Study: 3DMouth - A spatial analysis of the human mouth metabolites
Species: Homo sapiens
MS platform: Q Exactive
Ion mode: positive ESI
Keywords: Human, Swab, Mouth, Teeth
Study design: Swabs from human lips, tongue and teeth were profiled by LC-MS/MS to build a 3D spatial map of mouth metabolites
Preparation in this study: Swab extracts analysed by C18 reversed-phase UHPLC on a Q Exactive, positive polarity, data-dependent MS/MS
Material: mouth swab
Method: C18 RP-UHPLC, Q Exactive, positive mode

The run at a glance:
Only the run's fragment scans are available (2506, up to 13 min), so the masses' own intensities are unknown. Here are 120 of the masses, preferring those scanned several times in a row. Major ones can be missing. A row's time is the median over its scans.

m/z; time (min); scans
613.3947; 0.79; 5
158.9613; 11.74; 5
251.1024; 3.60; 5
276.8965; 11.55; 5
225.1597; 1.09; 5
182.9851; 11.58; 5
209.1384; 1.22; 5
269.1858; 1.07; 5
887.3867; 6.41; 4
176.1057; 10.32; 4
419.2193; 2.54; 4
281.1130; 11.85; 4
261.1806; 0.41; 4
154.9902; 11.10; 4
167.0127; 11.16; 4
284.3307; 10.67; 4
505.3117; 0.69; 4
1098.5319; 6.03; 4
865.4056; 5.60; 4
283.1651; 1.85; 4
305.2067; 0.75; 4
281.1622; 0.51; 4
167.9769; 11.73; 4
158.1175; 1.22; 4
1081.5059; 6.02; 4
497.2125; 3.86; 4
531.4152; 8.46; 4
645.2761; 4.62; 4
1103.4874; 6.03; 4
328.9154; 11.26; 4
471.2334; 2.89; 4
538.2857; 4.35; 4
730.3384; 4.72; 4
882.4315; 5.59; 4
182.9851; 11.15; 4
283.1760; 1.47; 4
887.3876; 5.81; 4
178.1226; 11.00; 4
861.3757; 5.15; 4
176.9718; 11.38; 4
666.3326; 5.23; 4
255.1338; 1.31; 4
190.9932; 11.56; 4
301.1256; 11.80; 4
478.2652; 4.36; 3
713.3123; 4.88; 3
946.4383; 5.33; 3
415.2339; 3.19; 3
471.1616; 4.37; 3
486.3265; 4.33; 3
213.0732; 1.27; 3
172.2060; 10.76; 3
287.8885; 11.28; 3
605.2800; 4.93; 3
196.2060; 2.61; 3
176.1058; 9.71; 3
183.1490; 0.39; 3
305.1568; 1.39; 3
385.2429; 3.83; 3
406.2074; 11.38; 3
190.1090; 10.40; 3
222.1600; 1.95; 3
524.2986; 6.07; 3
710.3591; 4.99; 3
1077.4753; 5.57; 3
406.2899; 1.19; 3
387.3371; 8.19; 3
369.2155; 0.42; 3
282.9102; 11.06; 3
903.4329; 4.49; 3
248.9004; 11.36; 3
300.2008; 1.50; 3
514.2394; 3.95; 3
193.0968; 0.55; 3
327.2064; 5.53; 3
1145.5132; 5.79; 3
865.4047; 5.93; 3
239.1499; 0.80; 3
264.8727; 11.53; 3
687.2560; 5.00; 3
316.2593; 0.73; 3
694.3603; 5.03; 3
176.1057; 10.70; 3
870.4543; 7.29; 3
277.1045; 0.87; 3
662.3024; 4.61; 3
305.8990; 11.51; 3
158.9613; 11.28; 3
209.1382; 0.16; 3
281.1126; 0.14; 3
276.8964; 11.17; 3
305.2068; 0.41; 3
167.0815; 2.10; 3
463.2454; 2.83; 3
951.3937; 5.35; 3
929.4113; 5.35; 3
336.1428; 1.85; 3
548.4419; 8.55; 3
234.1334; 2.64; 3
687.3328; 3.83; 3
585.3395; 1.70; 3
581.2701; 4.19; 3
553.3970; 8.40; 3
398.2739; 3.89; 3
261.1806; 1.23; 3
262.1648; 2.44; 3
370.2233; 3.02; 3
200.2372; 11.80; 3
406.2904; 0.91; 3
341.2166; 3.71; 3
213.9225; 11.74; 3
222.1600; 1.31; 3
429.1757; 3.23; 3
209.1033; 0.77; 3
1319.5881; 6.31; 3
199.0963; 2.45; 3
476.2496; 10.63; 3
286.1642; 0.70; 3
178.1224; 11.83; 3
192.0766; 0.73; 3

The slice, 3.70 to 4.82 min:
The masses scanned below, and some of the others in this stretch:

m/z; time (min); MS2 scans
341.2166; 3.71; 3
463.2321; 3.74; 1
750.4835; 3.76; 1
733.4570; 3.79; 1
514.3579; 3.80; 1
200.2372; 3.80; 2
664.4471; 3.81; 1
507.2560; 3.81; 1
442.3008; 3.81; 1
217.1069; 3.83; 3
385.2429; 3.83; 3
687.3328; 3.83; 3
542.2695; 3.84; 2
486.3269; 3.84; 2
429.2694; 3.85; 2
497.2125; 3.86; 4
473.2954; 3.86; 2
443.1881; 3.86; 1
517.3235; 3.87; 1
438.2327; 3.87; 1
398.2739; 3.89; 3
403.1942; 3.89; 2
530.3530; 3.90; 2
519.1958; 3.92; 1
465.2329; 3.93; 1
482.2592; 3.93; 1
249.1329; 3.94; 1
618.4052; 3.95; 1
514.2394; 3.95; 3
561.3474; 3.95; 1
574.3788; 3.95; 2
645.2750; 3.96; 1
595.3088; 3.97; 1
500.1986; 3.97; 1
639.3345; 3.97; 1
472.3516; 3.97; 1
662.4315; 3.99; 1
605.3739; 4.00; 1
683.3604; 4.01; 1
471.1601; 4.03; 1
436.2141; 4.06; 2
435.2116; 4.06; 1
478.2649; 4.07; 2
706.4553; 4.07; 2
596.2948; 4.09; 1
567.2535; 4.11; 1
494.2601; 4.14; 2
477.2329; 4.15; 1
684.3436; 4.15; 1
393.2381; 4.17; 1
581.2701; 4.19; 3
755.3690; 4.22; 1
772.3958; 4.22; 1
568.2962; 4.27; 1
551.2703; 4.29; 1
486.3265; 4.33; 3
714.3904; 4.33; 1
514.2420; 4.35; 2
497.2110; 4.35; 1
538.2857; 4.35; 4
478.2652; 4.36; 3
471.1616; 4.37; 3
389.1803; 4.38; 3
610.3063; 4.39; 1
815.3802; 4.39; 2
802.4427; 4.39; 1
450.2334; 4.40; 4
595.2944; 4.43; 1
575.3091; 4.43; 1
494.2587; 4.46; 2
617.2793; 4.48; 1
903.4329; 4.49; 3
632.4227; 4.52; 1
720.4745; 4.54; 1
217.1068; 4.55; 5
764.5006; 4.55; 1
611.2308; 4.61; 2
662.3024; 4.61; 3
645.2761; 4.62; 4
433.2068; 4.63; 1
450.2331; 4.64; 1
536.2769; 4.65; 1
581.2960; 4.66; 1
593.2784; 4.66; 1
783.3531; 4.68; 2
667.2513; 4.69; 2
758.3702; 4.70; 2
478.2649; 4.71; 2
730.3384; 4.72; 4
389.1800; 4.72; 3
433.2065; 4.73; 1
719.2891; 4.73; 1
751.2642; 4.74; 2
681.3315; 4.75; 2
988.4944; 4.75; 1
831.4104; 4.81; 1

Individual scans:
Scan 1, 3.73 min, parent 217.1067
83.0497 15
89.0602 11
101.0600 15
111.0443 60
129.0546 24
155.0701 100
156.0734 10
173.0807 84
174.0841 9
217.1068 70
The ion is C10H17O5+. Possibly formed in the source. (p = 0.99).
Peak assignments: 83.0497 C5H7O+; 89.0602 C4H9O2+; 101.0600 C5H9O2+; 111.0443 C6H7O2+; 129.0546 C6H9O3+ loss of C4H8O2; 173.0807 C8H13O4+ loss of C2H4O; 217.1068 precursor

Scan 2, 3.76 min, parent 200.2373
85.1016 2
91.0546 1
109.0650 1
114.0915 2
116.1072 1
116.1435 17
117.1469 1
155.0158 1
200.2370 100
The ion is C13H30N+. (p = 1.00). Likely class: Organonitrogen compounds. Possibly formed in the source.
Peak assignments: 85.1016 C6H13+; 116.1435 C7H18N+ loss of C6H12; 200.2370 precursor

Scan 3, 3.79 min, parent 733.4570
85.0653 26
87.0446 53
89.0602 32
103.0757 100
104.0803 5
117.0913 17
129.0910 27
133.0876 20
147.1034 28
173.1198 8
Best ion formula, uncertain: C34H69O16+. (p = 0.50).
Peak assignments: 85.0653 C5H9O+; 87.0446 C4H7O2+; 89.0602 C4H9O2+; 103.0757 C5H11O2+; 117.0913 C6H13O2+; 129.0910 C7H13O2+; 133.0876 C6H13O3+; 147.1034 C7H15O3+
Possible structures for C34H68O16 [M+H]+ (probability): C=CCOCCOCCOCCOCCOCCOCCOCCOCCOCCOCCOCCOCCOCCOCCOCCOC (31%); COCCOCCOCCOCCOCCOCCOCCOCCOCCOCCOCCOCCOCCOCCOC1CCCCO1 (in silico) (3%); other (66%)

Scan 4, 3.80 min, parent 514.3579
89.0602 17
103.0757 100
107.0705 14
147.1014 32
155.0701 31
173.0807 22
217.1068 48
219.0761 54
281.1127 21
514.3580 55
Best ion formula, uncertain: C24H52NO10+. Another ion of the same compound would help confirm this. (p = 0.74).
Peak assignments: 89.0602 C4H9O2+; 103.0757 C5H11O2+; 107.0705 C4H11O3+; 147.1014 C7H15O3+; 173.0807 C8H13O4+; 217.1068 C10H17O5+; 514.3580 precursor

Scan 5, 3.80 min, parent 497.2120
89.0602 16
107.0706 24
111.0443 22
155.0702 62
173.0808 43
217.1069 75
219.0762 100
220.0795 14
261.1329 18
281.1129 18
Reads as magnesium adduct ion (MgC17H37N4O9S+). (p = 0.82)

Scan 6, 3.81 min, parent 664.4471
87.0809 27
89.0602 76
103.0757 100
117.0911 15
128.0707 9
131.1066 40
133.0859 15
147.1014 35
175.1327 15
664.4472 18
Ion C30H66NO14+, likely [M+NH4]+ of C30H62O14; structure open. (p = 0.99).
Peak assignments: 87.0809 C5H11O+; 89.0602 C4H9O2+; 103.0757 C5H11O2+; 117.0911 C6H13O2+; 131.1066 C7H15O2+; 133.0859 C6H13O3+; 147.1014 C7H15O3+; 175.1327 C9H19O3+; 664.4472 precursor

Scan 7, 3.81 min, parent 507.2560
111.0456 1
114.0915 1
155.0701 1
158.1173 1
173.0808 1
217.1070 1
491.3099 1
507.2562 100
The ion is C22H44KO10+. Another ion of the same compound would help confirm this.

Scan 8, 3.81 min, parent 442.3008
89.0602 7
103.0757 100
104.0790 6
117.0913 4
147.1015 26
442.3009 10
Ion C20H44NO9+, likely [M+NH4]+ of C20H40O9; structure open. (p = 0.92). Likely class: Organooxygen compounds.
Peak assignments: 89.0602 C4H9O2+; 103.0757 C5H11O2+; 147.1015 C7H15O3+; 442.3009 precursor
Possible structures for C20H40O9 [M+NH4]+ (probability): C=CCOCCOCCOCCOCCOCCOCCOCCOCCOC (44%); COCCOCCOCCOCCOCCOCCOCCC(=O)OC(C)(C)C (4%); C=C(C)OCCOCCOCCOCCOCCOCCOCCOCCOC (in silico) (3%); other (49%)

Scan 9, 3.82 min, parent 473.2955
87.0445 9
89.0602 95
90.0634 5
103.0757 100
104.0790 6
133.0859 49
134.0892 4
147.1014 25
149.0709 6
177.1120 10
Ion C21H45O11+, likely [M+H]+ of C21H44O11; structure open. (p = 0.99). Likely class: Organooxygen compounds.
Peak assignments: 87.0445 C4H7O2+; 89.0602 C4H9O2+; 103.0757 C5H11O2+; 133.0859 C6H13O3+; 147.1014 C7H15O3+; 177.1120 C8H17O4+
Possible structures for C21H44O11 [M+H]+ (probability): COCCOCCOCCOCCOCCOCCOCCOCCOCCOCCO (50%); other (50%)

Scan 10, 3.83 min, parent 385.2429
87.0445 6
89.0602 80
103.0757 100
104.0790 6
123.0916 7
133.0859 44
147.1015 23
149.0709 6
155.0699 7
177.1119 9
Tentatively COCCOCCOCCOCCOCCOCCOCCOCCO (C17H36O9, [M+H]+). (p = 0.53). Likely class: Organooxygen compounds.
Peak assignments: 87.0445 C4H7O2+; 89.0602 C4H9O2+; 103.0757 C5H11O2+; 133.0859 C6H13O3+; 147.1015 C7H15O3+; 177.1119 C8H17O4+
Possible structures for C17H36O9 [M+H]+ (probability): COCCOCCOCCOCCOCCOCCOCCOCCO (53%); other (47%)

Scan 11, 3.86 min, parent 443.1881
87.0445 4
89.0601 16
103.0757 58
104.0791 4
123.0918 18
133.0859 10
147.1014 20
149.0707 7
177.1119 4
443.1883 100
Ion C19H32NaO10+, likely [M+Na]+ of C19H32O10; structure open. (p = 0.93). Likely class: Carboxylic acids and derivatives. Another ion of the same compound would help confirm this.
Peak assignments: 87.0445 C4H7O2+; 89.0601 C4H9O2+; 103.0757 C5H11O2+; 133.0859 C6H13O3+; 147.1014 C7H15O3+; 177.1119 C8H17O4+; 443.1883 precursor

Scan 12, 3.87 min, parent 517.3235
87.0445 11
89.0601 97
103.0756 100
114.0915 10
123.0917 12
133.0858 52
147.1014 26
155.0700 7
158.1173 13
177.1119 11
Ion C23H49O12+, likely [M+H]+ of C23H48O12; structure open. (p = 0.96). Likely class: Organooxygen compounds.
Peak assignments: 87.0445 C4H7O2+; 89.0601 C4H9O2+; 103.0756 C5H11O2+; 133.0858 C6H13O3+; 147.1014 C7H15O3+; 177.1119 C8H17O4+

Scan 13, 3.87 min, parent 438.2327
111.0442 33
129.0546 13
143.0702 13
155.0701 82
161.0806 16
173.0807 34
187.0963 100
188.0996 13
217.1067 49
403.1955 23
Comes out with scan 11, and the two masses fit one molecule, C19H32O10, as [M+Na]+ there and [M+NH4]+ here. That would make the ion C19H36NO10+.
Peak assignments: 111.0442 C6H7O2+; 129.0546 C6H9O3+; 143.0702 C7H11O3+; 161.0806 C7H13O4+; 173.0807 C8H13O4+; 187.0963 C9H15O4+; 217.1067 C10H17O5+; 403.1955 C19H31O9+ loss of H2O + NH3

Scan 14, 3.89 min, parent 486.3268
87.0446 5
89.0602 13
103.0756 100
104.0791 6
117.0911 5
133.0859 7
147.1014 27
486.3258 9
Tentatively C=CCOCCOCCOCCOCCOCCOCCOCCOCCOCCOC (C22H44O10, [M+NH4]+). (p = 0.59). Likely class: Organooxygen compounds.
Peak assignments: 87.0446 C4H7O2+; 89.0602 C4H9O2+; 103.0756 C5H11O2+; 117.0911 C6H13O2+; 133.0859 C6H13O3+; 147.1014 C7H15O3+; 486.3258 precursor
Possible structures for C22H44O10 [M+NH4]+ (probability): C=CCOCCOCCOCCOCCOCCOCCOCCOCCOCCOC (59%); other (41%)

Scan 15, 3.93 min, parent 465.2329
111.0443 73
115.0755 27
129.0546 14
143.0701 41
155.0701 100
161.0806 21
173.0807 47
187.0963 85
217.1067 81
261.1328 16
Ion C21H37O11+, likely [M+H]+ of C21H36O11; structure open. (p = 0.92). Likely class: Carboxylic acids and derivatives.
Peak assignments: 111.0443 C6H7O2+; 115.0755 C6H11O2+; 129.0546 C6H9O3+; 143.0701 C7H11O3+; 161.0806 C7H13O4+; 173.0807 C8H13O4+; 187.0963 C9H15O4+; 217.1067 C10H17O5+; 261.1328 C12H21O6+

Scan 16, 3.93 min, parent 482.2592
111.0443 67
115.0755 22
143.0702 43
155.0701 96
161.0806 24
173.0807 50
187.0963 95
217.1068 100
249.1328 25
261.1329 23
Elutes with scan 15, and together they fit one molecule, C21H36O11, as [M+H]+ there and [M+NH4]+ here. That would make the ion C21H40NO11+.
Peak assignments: 111.0443 C6H7O2+; 115.0755 C6H11O2+; 143.0702 C7H11O3+; 161.0806 C7H13O4+; 173.0807 C8H13O4+; 187.0963 C9H15O4+; 217.1068 C10H17O5+; 249.1328 C11H21O6+; 261.1329 C12H21O6+

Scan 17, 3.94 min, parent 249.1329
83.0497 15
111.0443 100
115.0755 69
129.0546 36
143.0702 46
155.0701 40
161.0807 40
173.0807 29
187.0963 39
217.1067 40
Ion C11H21O6+, likely [M+H]+ of C11H20O6; structure open. (p = 0.99).
Peak assignments: 83.0497 C5H7O+; 111.0443 C6H7O2+; 115.0755 C6H11O2+; 129.0546 C6H9O3+; 143.0702 C7H11O3+; 161.0807 C7H13O4+ loss of C4H8O2; 173.0807 C8H13O4+ loss of C3H8O2; 187.0963 C9H15O4+ loss of C2H6O2; 217.1067 C10H17O5+ loss of CH4O
Possible structures for C11H20O6 [M+H]+ (probability): 6-O-[2-(2-hydroxyethoxy)ethyl] 1-O-methyl hexanedioate, COC(=O)CCCCC(=O)OCCOCCO (in silico) (13%); O=C(O)CCCCCC(=O)OCCOCCO (in silico) (4%); other (83%)

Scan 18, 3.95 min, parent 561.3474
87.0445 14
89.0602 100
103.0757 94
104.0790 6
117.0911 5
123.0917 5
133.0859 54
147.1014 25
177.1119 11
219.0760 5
The ion is C25H53O13+. (p = 1.00). Likely class: Organooxygen compounds.
Peak assignments: 87.0445 C4H7O2+; 89.0602 C4H9O2+; 103.0757 C5H11O2+; 117.0911 C6H13O2+; 133.0859 C6H13O3+; 147.1014 C7H15O3+; 177.1119 C8H17O4+

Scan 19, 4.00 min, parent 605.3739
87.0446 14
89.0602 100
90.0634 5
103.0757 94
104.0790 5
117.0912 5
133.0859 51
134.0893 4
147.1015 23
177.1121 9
The ion is C27H57O14+. (p = 0.98). Likely class: Organooxygen compounds.
Peak assignments: 87.0446 C4H7O2+; 89.0602 C4H9O2+; 103.0757 C5H11O2+; 117.0912 C6H13O2+; 133.0859 C6H13O3+; 147.1015 C7H15O3+; 177.1121 C8H17O4+

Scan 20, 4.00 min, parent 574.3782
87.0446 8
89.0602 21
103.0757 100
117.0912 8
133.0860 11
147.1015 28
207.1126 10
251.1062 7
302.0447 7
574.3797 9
Ion C26H56NO12+, likely [M+NH4]+ of C26H52O12; structure open. (p = 0.95). Likely class: Organooxygen compounds.
Peak assignments: 87.0446 C4H7O2+; 89.0602 C4H9O2+; 103.0757 C5H11O2+; 117.0912 C6H13O2+; 133.0860 C6H13O3+; 147.1015 C7H15O3+; 251.1062 C17H15O2+; 574.3797 precursor
Possible structures for C26H52O12 [M+NH4]+ (probability): C=CCOCCOCCOCCOCCOCCOCCOCCOCCOCCOCCOCCOC (50%); COCCOCCOCCOCCOCCOCCOCCOCCOCCOCCOC1CCCCO1 (6%); COCCOCCOCCOCCOCCOCCOCCOCCOCCOCCC(=O)OC(C)(C)C (5%); other (39%)

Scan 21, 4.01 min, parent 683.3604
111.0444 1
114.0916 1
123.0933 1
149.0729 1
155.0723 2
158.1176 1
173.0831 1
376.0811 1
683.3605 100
Ion C30H60KO14+, likely [M+K]+ of C30H60O14; structure open. Another ion of the same compound would help confirm this. (p = 0.92).
Peak assignments: 111.0444 C6H7O2+; 149.0729 C8H14K+; 173.0831 C8H13O4+; 683.3605 precursor

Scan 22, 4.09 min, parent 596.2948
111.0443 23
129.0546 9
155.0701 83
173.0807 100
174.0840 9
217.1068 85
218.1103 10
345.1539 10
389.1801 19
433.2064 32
Ion C26H46NO14+, likely [M+NH4]+ of C26H42O14; structure open. (p = 0.92). Likely class: Carboxylic acids and derivatives.
Peak assignments: 111.0443 C6H7O2+; 129.0546 C6H9O3+; 173.0807 C8H13O4+; 217.1068 C10H17O5+; 345.1539 C16H25O8+; 389.1801 C18H29O9+; 433.2064 C20H33O10+
Possible structures for C26H42O14 [M+NH4]+ (probability): O=C(O)CCCCC(=O)OCCOCCOC(=O)CCCCC(=O)OCCOCCOC(=O)CCCCC(=O)O (in silico) (19%); other (81%)

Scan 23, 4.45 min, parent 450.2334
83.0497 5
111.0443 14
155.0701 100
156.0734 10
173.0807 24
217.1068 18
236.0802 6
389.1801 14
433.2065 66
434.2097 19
[M+NH4]+ of C20H32O10, probably 1,4,7,14,17,20-hexaoxacyclohexacosane-8,13,21,26-tetrone, O=C1CCCCC(=O)OCCOCCOC(=O)CCCCC(=O)OCCOCCO1. (p = 0.74). Likely class: Carboxylic acids and derivatives.
Peak assignments: 83.0497 C5H7O+; 111.0443 C6H7O2+; 173.0807 C8H13O4+; 217.1068 C10H17O5+; 389.1801 C18H29O9+ loss of C2H7NO; 433.2065 C20H33O10+ loss of NH3
Possible structures for C20H32O10 [M+NH4]+ (probability): 1,4,7,14,17,20-hexaoxacyclohexacosane-8,13,21,26-tetrone, O=C1CCCCC(=O)OCCOCCOC(=O)CCCCC(=O)OCCOCCO1 (74%); other (26%)

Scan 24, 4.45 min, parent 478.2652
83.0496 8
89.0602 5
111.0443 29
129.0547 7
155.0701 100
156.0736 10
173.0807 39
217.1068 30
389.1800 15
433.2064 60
Ion C22H40NO10+, likely [M+NH4]+ of C22H36O10; structure open. This scan alone may not settle the call. (p = 0.72).
Peak assignments: 83.0496 C5H7O+; 89.0602 C4H9O2+; 111.0443 C6H7O2+; 129.0547 C6H9O3+; 173.0807 C8H13O4+; 217.1068 C10H17O5+; 389.1800 C18H29O9+ loss of C4H11NO; 433.2064 C20H33O10+ loss of C2H7N

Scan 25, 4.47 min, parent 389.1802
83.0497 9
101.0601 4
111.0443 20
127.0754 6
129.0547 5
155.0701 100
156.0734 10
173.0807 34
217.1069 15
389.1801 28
Best ion formula, uncertain: C18H29O9+. Possibly formed in the source. (p = 0.85).
Peak assignments: 83.0497 C5H7O+; 101.0601 C5H9O2+; 111.0443 C6H7O2+; 127.0754 C7H11O2+; 129.0547 C6H9O3+; 173.0807 C8H13O4+; 217.1069 C10H17O5+; 389.1801 precursor

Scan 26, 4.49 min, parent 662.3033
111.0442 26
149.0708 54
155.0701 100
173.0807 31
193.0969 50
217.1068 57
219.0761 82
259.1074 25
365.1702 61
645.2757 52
Best ion formula, uncertain: C31H44N5O11+. (p = 0.63).
Peak assignments: 111.0442 C6H7O2+; 149.0708 C8H9N2O+; 193.0969 C10H13N2O2+; 219.0761 C11H11N2O3+; 645.2757 C31H41N4O11+ loss of NH3

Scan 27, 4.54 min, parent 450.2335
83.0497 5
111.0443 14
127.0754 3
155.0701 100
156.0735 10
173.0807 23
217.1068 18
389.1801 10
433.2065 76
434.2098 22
[M+NH4]+ of C20H32O10, probably 1,4,7,14,17,20-hexaoxacyclohexacosane-8,13,21,26-tetrone, O=C1CCCCC(=O)OCCOCCOC(=O)CCCCC(=O)OCCOCCO1. (p = 0.74). Likely class: Carboxylic acids and derivatives.
Peak assignments: 83.0497 C5H7O+; 111.0443 C6H7O2+; 173.0807 C8H13O4+; 217.1068 C10H17O5+; 389.1801 C18H29O9+ loss of C2H7NO; 433.2065 C20H33O10+ loss of NH3
Possible structures for C20H32O10 [M+NH4]+ (probability): 1,4,7,14,17,20-hexaoxacyclohexacosane-8,13,21,26-tetrone, O=C1CCCCC(=O)OCCOCCOC(=O)CCCCC(=O)OCCOCCO1 (74%); other (26%)

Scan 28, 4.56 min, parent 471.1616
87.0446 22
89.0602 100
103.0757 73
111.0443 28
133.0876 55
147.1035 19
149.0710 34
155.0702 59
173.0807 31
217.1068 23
Best ion formula, uncertain: C20H32KO10+. (p = 0.57).
Peak assignments: 87.0446 C4H7O2+; 89.0602 C4H9O2+; 103.0757 C5H11O2+; 111.0443 C6H7O2+; 133.0876 C6H13O3+; 147.1035 C7H15O3+; 173.0807 C8H13O4+; 217.1068 C10H17O5+
Possible structures for C20H32O10 [M+K]+ (probability): 1,4,7,14,17,20-hexaoxacyclohexacosane-8,13,21,26-tetrone, O=C1CCCCC(=O)OCCOCCOC(=O)CCCCC(=O)OCCOCCO1 (49%); other (51%)

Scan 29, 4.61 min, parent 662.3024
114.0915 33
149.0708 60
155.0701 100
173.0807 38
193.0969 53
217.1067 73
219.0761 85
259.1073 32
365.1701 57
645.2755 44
Best ion formula, uncertain: C31H44N5O11+. (p = 0.63).
Peak assignments: 114.0915 C6H12NO+; 149.0708 C8H9N2O+; 193.0969 C10H13N2O2+; 219.0761 C11H11N2O3+; 645.2755 C31H41N4O11+ loss of NH3

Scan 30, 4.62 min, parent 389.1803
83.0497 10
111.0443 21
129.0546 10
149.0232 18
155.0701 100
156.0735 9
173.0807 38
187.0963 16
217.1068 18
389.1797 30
Tentatively 1,4,7,14,17-pentaoxacyclotricosane-8,13,18,23-tetrone, O=C1CCCCC(=O)OCCOC(=O)CCCCC(=O)OCCOCCO1 (C18H28O9, [M+H]+). (p = 0.65).
Peak assignments: 83.0497 C5H7O+; 111.0443 C6H7O2+; 129.0546 C6H9O3+; 149.0232 C8H5O3+; 173.0807 C8H13O4+; 187.0963 C9H15O4+; 217.1068 C10H17O5+; 389.1797 precursor
Possible structures for C18H28O9 [M+H]+ (probability): 1,4,7,14,17-pentaoxacyclotricosane-8,13,18,23-tetrone, O=C1CCCCC(=O)OCCOC(=O)CCCCC(=O)OCCOCCO1 (65%); other (35%)

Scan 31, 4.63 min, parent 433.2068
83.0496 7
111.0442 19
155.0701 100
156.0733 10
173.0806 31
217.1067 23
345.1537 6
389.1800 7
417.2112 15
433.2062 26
Tentatively 1,4,7,14,17,20-hexaoxacyclohexacosane-8,13,21,26-tetrone, O=C1CCCCC(=O)OCCOCCOC(=O)CCCCC(=O)OCCOCCO1 (C20H32O10, [M+H]+). (p = 0.67). Likely class: Carboxylic acids and derivatives.
Peak assignments: 83.0496 C5H7O+; 111.0442 C6H7O2+; 173.0806 C8H13O4+; 217.1067 C10H17O5+; 345.1537 C16H25O8+ loss of C4H8O2; 389.1800 C18H29O9+ loss of C2H4O; 433.2062 precursor
Possible structures for C20H32O10 [M+H]+ (probability): 1,4,7,14,17,20-hexaoxacyclohexacosane-8,13,21,26-tetrone, O=C1CCCCC(=O)OCCOCCOC(=O)CCCCC(=O)OCCOCCO1 (67%); other (33%)

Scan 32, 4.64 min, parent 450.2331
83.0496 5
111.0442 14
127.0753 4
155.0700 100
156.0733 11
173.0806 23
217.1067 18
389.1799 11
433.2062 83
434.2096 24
[M+NH4]+ of C20H32O10, probably 1,4,7,14,17,20-hexaoxacyclohexacosane-8,13,21,26-tetrone, O=C1CCCCC(=O)OCCOCCOC(=O)CCCCC(=O)OCCOCCO1. (p = 0.74). Likely class: Carboxylic acids and derivatives.
Peak assignments: 83.0496 C5H7O+; 111.0442 C6H7O2+; 173.0806 C8H13O4+; 217.1067 C10H17O5+; 389.1799 C18H29O9+ loss of C2H7NO; 433.2062 C20H33O10+ loss of NH3
Possible structures for C20H32O10 [M+NH4]+ (probability): 1,4,7,14,17,20-hexaoxacyclohexacosane-8,13,21,26-tetrone, O=C1CCCCC(=O)OCCOCCOC(=O)CCCCC(=O)OCCOCCO1 (74%); other (26%)

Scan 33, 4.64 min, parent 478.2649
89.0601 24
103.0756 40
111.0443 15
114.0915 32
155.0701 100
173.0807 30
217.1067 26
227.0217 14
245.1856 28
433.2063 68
Best ion formula, uncertain: C22H40NO10+. This scan alone may not settle the call. (p = 0.87).
Peak assignments: 89.0601 C4H9O2+; 103.0756 C5H11O2+; 111.0443 C6H7O2+; 173.0807 C8H13O4+; 217.1067 C10H17O5+; 433.2063 C20H33O10+ loss of C2H7N

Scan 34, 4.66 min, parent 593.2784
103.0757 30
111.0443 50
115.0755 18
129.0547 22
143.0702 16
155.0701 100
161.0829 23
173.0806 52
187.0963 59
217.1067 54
Best ion formula, uncertain: C27H45O14+. Another ion of the same compound would help confirm this. (p = 0.63).
Peak assignments: 103.0757 C5H11O2+; 111.0443 C6H7O2+; 115.0755 C6H11O2+; 129.0547 C6H9O3+; 143.0702 C7H11O3+; 161.0829 C7H13O4+; 173.0806 C8H13O4+; 187.0963 C9H15O4+; 217.1067 C10H17O5+

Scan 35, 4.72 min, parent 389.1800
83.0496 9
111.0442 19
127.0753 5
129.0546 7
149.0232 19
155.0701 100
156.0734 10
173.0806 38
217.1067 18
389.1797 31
Tentatively 1,4,7,14,17-pentaoxacyclotricosane-8,13,18,23-tetrone, O=C1CCCCC(=O)OCCOC(=O)CCCCC(=O)OCCOCCO1 (C18H28O9, [M+H]+). (p = 0.65).
Peak assignments: 83.0496 C5H7O+; 111.0442 C6H7O2+; 127.0753 C7H11O2+; 129.0546 C6H9O3+; 149.0232 C8H5O3+; 173.0806 C8H13O4+; 217.1067 C10H17O5+; 389.1797 precursor
Possible structures for C18H28O9 [M+H]+ (probability): 1,4,7,14,17-pentaoxacyclotricosane-8,13,18,23-tetrone, O=C1CCCCC(=O)OCCOC(=O)CCCCC(=O)OCCOCCO1 (65%); other (35%)

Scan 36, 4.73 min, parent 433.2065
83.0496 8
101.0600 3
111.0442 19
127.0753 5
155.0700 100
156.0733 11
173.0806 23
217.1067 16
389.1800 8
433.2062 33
Tentatively 1,4,7,14,17,20-hexaoxacyclohexacosane-8,13,21,26-tetrone, O=C1CCCCC(=O)OCCOCCOC(=O)CCCCC(=O)OCCOCCO1 (C20H32O10, [M+H]+). (p = 0.67). Likely class: Carboxylic acids and derivatives.
Peak assignments: 83.0496 C5H7O+; 111.0442 C6H7O2+; 127.0753 C7H11O2+; 173.0806 C8H13O4+; 217.1067 C10H17O5+; 389.1800 C18H29O9+ loss of C2H4O; 433.2062 precursor
Possible structures for C20H32O10 [M+H]+ (probability): 1,4,7,14,17,20-hexaoxacyclohexacosane-8,13,21,26-tetrone, O=C1CCCCC(=O)OCCOCCOC(=O)CCCCC(=O)OCCOCCO1 (67%); other (33%)

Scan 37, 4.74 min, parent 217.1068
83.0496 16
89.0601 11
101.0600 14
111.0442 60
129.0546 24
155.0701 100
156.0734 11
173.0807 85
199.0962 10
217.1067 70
Tentatively Lactone G (AA-DEG), O=C1CCCCC(=O)OCCOCCO1 (C10H16O5, [M+H]+). (p = 0.63).
Peak assignments: 83.0496 C5H7O+; 89.0601 C4H9O2+; 101.0600 C5H9O2+; 111.0442 C6H7O2+; 129.0546 C6H9O3+ loss of C4H8O2; 173.0807 C8H13O4+ loss of C2H4O; 199.0962 C10H15O4+ loss of H2O; 217.1067 precursor
Possible structures for C10H16O5 [M+H]+ (probability): Lactone G (AA-DEG), O=C1CCCCC(=O)OCCOCCO1 (63%); other (37%)

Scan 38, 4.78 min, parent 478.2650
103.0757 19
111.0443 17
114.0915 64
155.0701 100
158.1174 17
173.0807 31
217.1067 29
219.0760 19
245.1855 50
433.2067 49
Best ion formula, uncertain: C22H40NO10+. This scan alone may not settle the call. (p = 0.87).
Peak assignments: 103.0757 C5H11O2+; 111.0443 C6H7O2+; 158.1174 C8H16NO2+; 173.0807 C8H13O4+; 217.1067 C10H17O5+; 433.2067 C20H33O10+ loss of C2H7N

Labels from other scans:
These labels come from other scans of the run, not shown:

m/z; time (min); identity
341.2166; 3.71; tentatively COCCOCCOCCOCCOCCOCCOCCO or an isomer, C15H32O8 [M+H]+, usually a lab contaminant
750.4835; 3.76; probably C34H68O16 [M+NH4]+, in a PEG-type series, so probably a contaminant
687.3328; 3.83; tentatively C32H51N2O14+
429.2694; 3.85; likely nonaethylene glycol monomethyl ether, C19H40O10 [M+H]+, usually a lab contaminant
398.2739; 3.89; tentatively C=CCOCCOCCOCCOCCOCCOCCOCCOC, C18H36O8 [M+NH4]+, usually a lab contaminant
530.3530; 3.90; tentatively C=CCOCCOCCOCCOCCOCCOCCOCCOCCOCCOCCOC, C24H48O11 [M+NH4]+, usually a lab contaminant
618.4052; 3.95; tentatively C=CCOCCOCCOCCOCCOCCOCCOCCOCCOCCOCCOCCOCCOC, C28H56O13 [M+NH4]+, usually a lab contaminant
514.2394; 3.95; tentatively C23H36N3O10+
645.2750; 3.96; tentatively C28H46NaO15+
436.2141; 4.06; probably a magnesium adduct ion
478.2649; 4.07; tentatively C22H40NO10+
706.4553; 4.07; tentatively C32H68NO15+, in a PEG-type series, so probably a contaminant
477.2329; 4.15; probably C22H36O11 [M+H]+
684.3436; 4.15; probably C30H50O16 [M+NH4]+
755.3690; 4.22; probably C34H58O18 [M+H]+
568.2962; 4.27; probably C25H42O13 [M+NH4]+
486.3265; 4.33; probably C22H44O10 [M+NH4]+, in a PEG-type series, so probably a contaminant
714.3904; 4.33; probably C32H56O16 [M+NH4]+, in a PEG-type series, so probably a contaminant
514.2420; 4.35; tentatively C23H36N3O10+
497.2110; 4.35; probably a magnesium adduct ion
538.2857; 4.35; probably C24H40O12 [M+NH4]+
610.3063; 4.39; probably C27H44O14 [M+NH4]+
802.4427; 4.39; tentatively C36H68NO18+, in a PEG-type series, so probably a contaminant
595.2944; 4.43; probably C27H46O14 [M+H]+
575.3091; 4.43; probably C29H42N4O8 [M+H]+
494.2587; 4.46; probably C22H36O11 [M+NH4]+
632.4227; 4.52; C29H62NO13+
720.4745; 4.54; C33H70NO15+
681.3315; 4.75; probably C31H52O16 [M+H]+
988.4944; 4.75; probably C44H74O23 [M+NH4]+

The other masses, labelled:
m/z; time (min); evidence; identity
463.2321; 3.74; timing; probably [M+K]+ of the molecule that gives 442.3008 (C20H40O9), in a PEG-type series, so probably a contaminant
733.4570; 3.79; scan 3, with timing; probably [M+H]+ of the molecule that gives 750.4835 (C34H68O16), in a PEG-type series, so probably a contaminant
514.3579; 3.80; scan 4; tentatively C24H52NO10+, in a PEG-type series, so probably a contaminant
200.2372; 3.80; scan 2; C13H30N+
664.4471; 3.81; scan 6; probably C30H62O14 [M+NH4]+, in a PEG-type series, so probably a contaminant
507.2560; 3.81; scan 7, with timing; probably [M+K]+ of the molecule that gives 486.3269 (tentatively C=CCOCCOCCOCCOCCOCCOCCOCCOCCOCCOC), usually a lab contaminant
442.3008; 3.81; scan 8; probably C20H40O9 [M+NH4]+, in a PEG-type series, so probably a contaminant
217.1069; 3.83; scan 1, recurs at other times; C10H17O5+ (perhaps background, or a peak's tail)
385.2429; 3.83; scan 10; tentatively COCCOCCOCCOCCOCCOCCOCCOCCO, C17H36O9 [M+H]+, usually a lab contaminant
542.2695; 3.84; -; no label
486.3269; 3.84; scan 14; tentatively C=CCOCCOCCOCCOCCOCCOCCOCCOCCOCCOC, C22H44O10 [M+NH4]+, usually a lab contaminant
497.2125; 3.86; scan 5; probably a magnesium adduct ion
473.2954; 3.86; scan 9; probably C21H44O11 [M+H]+, in a PEG-type series, so probably a contaminant
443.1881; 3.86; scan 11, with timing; probably [M+Na]+ of the molecule that gives 438.2327 (C19H32O10)
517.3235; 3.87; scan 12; probably C23H48O12 [M+H]+, in a PEG-type series, so probably a contaminant
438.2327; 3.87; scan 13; probably C19H32O10 [M+NH4]+
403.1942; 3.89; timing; probably [M+H-H2O]+ of the molecule that gives 438.2327 (C19H32O10)
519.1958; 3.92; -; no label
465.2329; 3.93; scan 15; probably C21H36O11 [M+H]+
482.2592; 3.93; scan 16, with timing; probably [M+NH4]+ of the molecule that gives 465.2329 (C21H36O11)
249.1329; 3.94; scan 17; probably C11H20O6 [M+H]+
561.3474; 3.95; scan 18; C25H53O13+, in a PEG-type series, so probably a contaminant
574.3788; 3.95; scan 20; probably C26H52O12 [M+NH4]+, in a PEG-type series, so probably a contaminant
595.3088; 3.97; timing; probably [M+K]+ of the molecule that gives 574.3788 (C26H52O12), in a PEG-type series, so probably a contaminant
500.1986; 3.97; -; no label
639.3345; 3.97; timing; probably [M+K]+ of the molecule that gives 618.4052 (tentatively C=CCOCCOCCOCCOCCOCCOCCOCCOCCOCCOCCOCCOCCOC), usually a lab contaminant
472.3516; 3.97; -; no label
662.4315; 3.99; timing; probably [M+NH4]+ of the molecule that gives 683.3604 (C30H60O14), in a PEG-type series, so probably a contaminant
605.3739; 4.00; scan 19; C27H57O14+, in a PEG-type series, so probably a contaminant
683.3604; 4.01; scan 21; probably C30H60O14 [M+K]+, in a PEG-type series, so probably a contaminant
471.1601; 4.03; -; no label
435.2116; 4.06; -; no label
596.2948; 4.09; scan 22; probably C26H42O14 [M+NH4]+
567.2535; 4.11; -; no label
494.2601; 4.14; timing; probably [M+NH4]+ of the molecule that gives 477.2329 (C22H36O11)
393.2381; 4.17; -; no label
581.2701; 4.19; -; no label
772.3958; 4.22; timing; probably [M+NH4]+ of the molecule that gives 755.3690 (C34H58O18)
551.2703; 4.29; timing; probably [M+H]+ of the molecule that gives 568.2962 (C25H42O13)
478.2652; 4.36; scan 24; probably C22H36O10 [M+NH4]+
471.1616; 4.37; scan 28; tentatively C20H32KO10+
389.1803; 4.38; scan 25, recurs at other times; tentatively C18H29O9+ (perhaps background, or a peak's tail)
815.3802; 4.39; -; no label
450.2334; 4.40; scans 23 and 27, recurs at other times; likely 1,4,7,14,17,20-hexaoxacyclohexacosane-8,13,21,26-tetrone, C20H32O10 [M+NH4]+, usually a lab contaminant (perhaps background, or a peak's tail)
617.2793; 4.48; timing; probably [M+Na]+ of the molecule that gives 595.2944 (C27H46O14)
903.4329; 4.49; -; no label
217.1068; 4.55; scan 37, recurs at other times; tentatively Lactone G (AA-DEG), C10H16O5 [M+H]+, usually a lab contaminant (perhaps background, or a peak's tail)
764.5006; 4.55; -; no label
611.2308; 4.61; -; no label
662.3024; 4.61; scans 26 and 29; tentatively C31H44N5O11+
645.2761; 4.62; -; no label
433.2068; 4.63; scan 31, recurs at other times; tentatively 1,4,7,14,17,20-hexaoxacyclohexacosane-8,13,21,26-tetrone, C20H32O10 [M+H]+, usually a lab contaminant (perhaps background, or a peak's tail)
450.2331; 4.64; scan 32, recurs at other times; likely 1,4,7,14,17,20-hexaoxacyclohexacosane-8,13,21,26-tetrone, C20H32O10 [M+NH4]+, usually a lab contaminant (perhaps background, or a peak's tail)
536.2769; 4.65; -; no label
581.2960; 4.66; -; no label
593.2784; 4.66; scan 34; tentatively C27H45O14+
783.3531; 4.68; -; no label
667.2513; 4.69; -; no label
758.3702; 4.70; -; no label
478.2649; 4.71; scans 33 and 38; tentatively C22H40NO10+
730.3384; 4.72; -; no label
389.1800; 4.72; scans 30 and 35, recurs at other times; tentatively 1,4,7,14,17-pentaoxacyclotricosane-8,13,18,23-tetrone, C18H28O9 [M+H]+, usually a lab contaminant (perhaps background, or a peak's tail)
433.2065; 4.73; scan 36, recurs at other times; tentatively 1,4,7,14,17,20-hexaoxacyclohexacosane-8,13,21,26-tetrone, C20H32O10 [M+H]+, usually a lab contaminant (perhaps background, or a peak's tail)
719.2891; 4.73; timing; probably [M+K]+ of the molecule that gives 681.3315 (C31H52O16)
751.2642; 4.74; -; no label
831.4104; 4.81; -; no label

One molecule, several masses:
- At 3.76 min, 2 masses probably come from one molecule, C34H68O16, in a PEG-type series, so probably a contaminant: 750.4835 [M+NH4]+ and 733.4570 [M+H]+.
- At 3.81 min, 2 masses probably come from one molecule, C20H40O9, in a PEG-type series, so probably a contaminant: 442.3008 [M+NH4]+ and 463.2321 [M+K]+.
- At 3.84 min, 2 masses probably come from one molecule, tentatively C=CCOCCOCCOCCOCCOCCOCCOCCOCCOCCOC (C22H44O10), usually a lab contaminant: 486.3269 [M+NH4]+ and 507.2560 [M+K]+.
- At 3.87 min, 3 masses probably come from one molecule, C19H32O10: 438.2327 [M+NH4]+, 443.1881 [M+Na]+ and 403.1942 [M+H-H2O]+.
- At 3.93 min, 2 masses probably come from one molecule, C21H36O11: 465.2329 [M+H]+ and 482.2592 [M+NH4]+.
- At 3.95 min, 2 masses probably come from one molecule, tentatively C=CCOCCOCCOCCOCCOCCOCCOCCOCCOCCOCCOCCOCCOC (C28H56O13), usually a lab contaminant: 618.4052 [M+NH4]+ and 639.3345 [M+K]+.
- At 3.95 min, 2 masses probably come from one molecule, C26H52O12, in a PEG-type series, so probably a contaminant: 574.3788 [M+NH4]+ and 595.3088 [M+K]+.
- At 4.01 min, 2 masses probably come from one molecule, C30H60O14, in a PEG-type series, so probably a contaminant: 683.3604 [M+K]+ and 662.4315 [M+NH4]+.
- At 4.15 min, 2 masses probably come from one molecule, C22H36O11: 477.2329 [M+H]+ and 494.2601 [M+NH4]+.
- At 4.22 min, 2 masses probably come from one molecule, C34H58O18: 755.3690 [M+H]+ and 772.3958 [M+NH4]+.
- At 4.27 min, 2 masses probably come from one molecule, C25H42O13: 568.2962 [M+NH4]+ and 551.2703 [M+H]+.
- At 4.43 min, 2 masses probably come from one molecule, C27H46O14: 595.2944 [M+H]+ and 617.2793 [M+Na]+.
- At 4.75 min, 2 masses probably come from one molecule, C31H52O16: 681.3315 [M+H]+ and 719.2891 [M+K]+.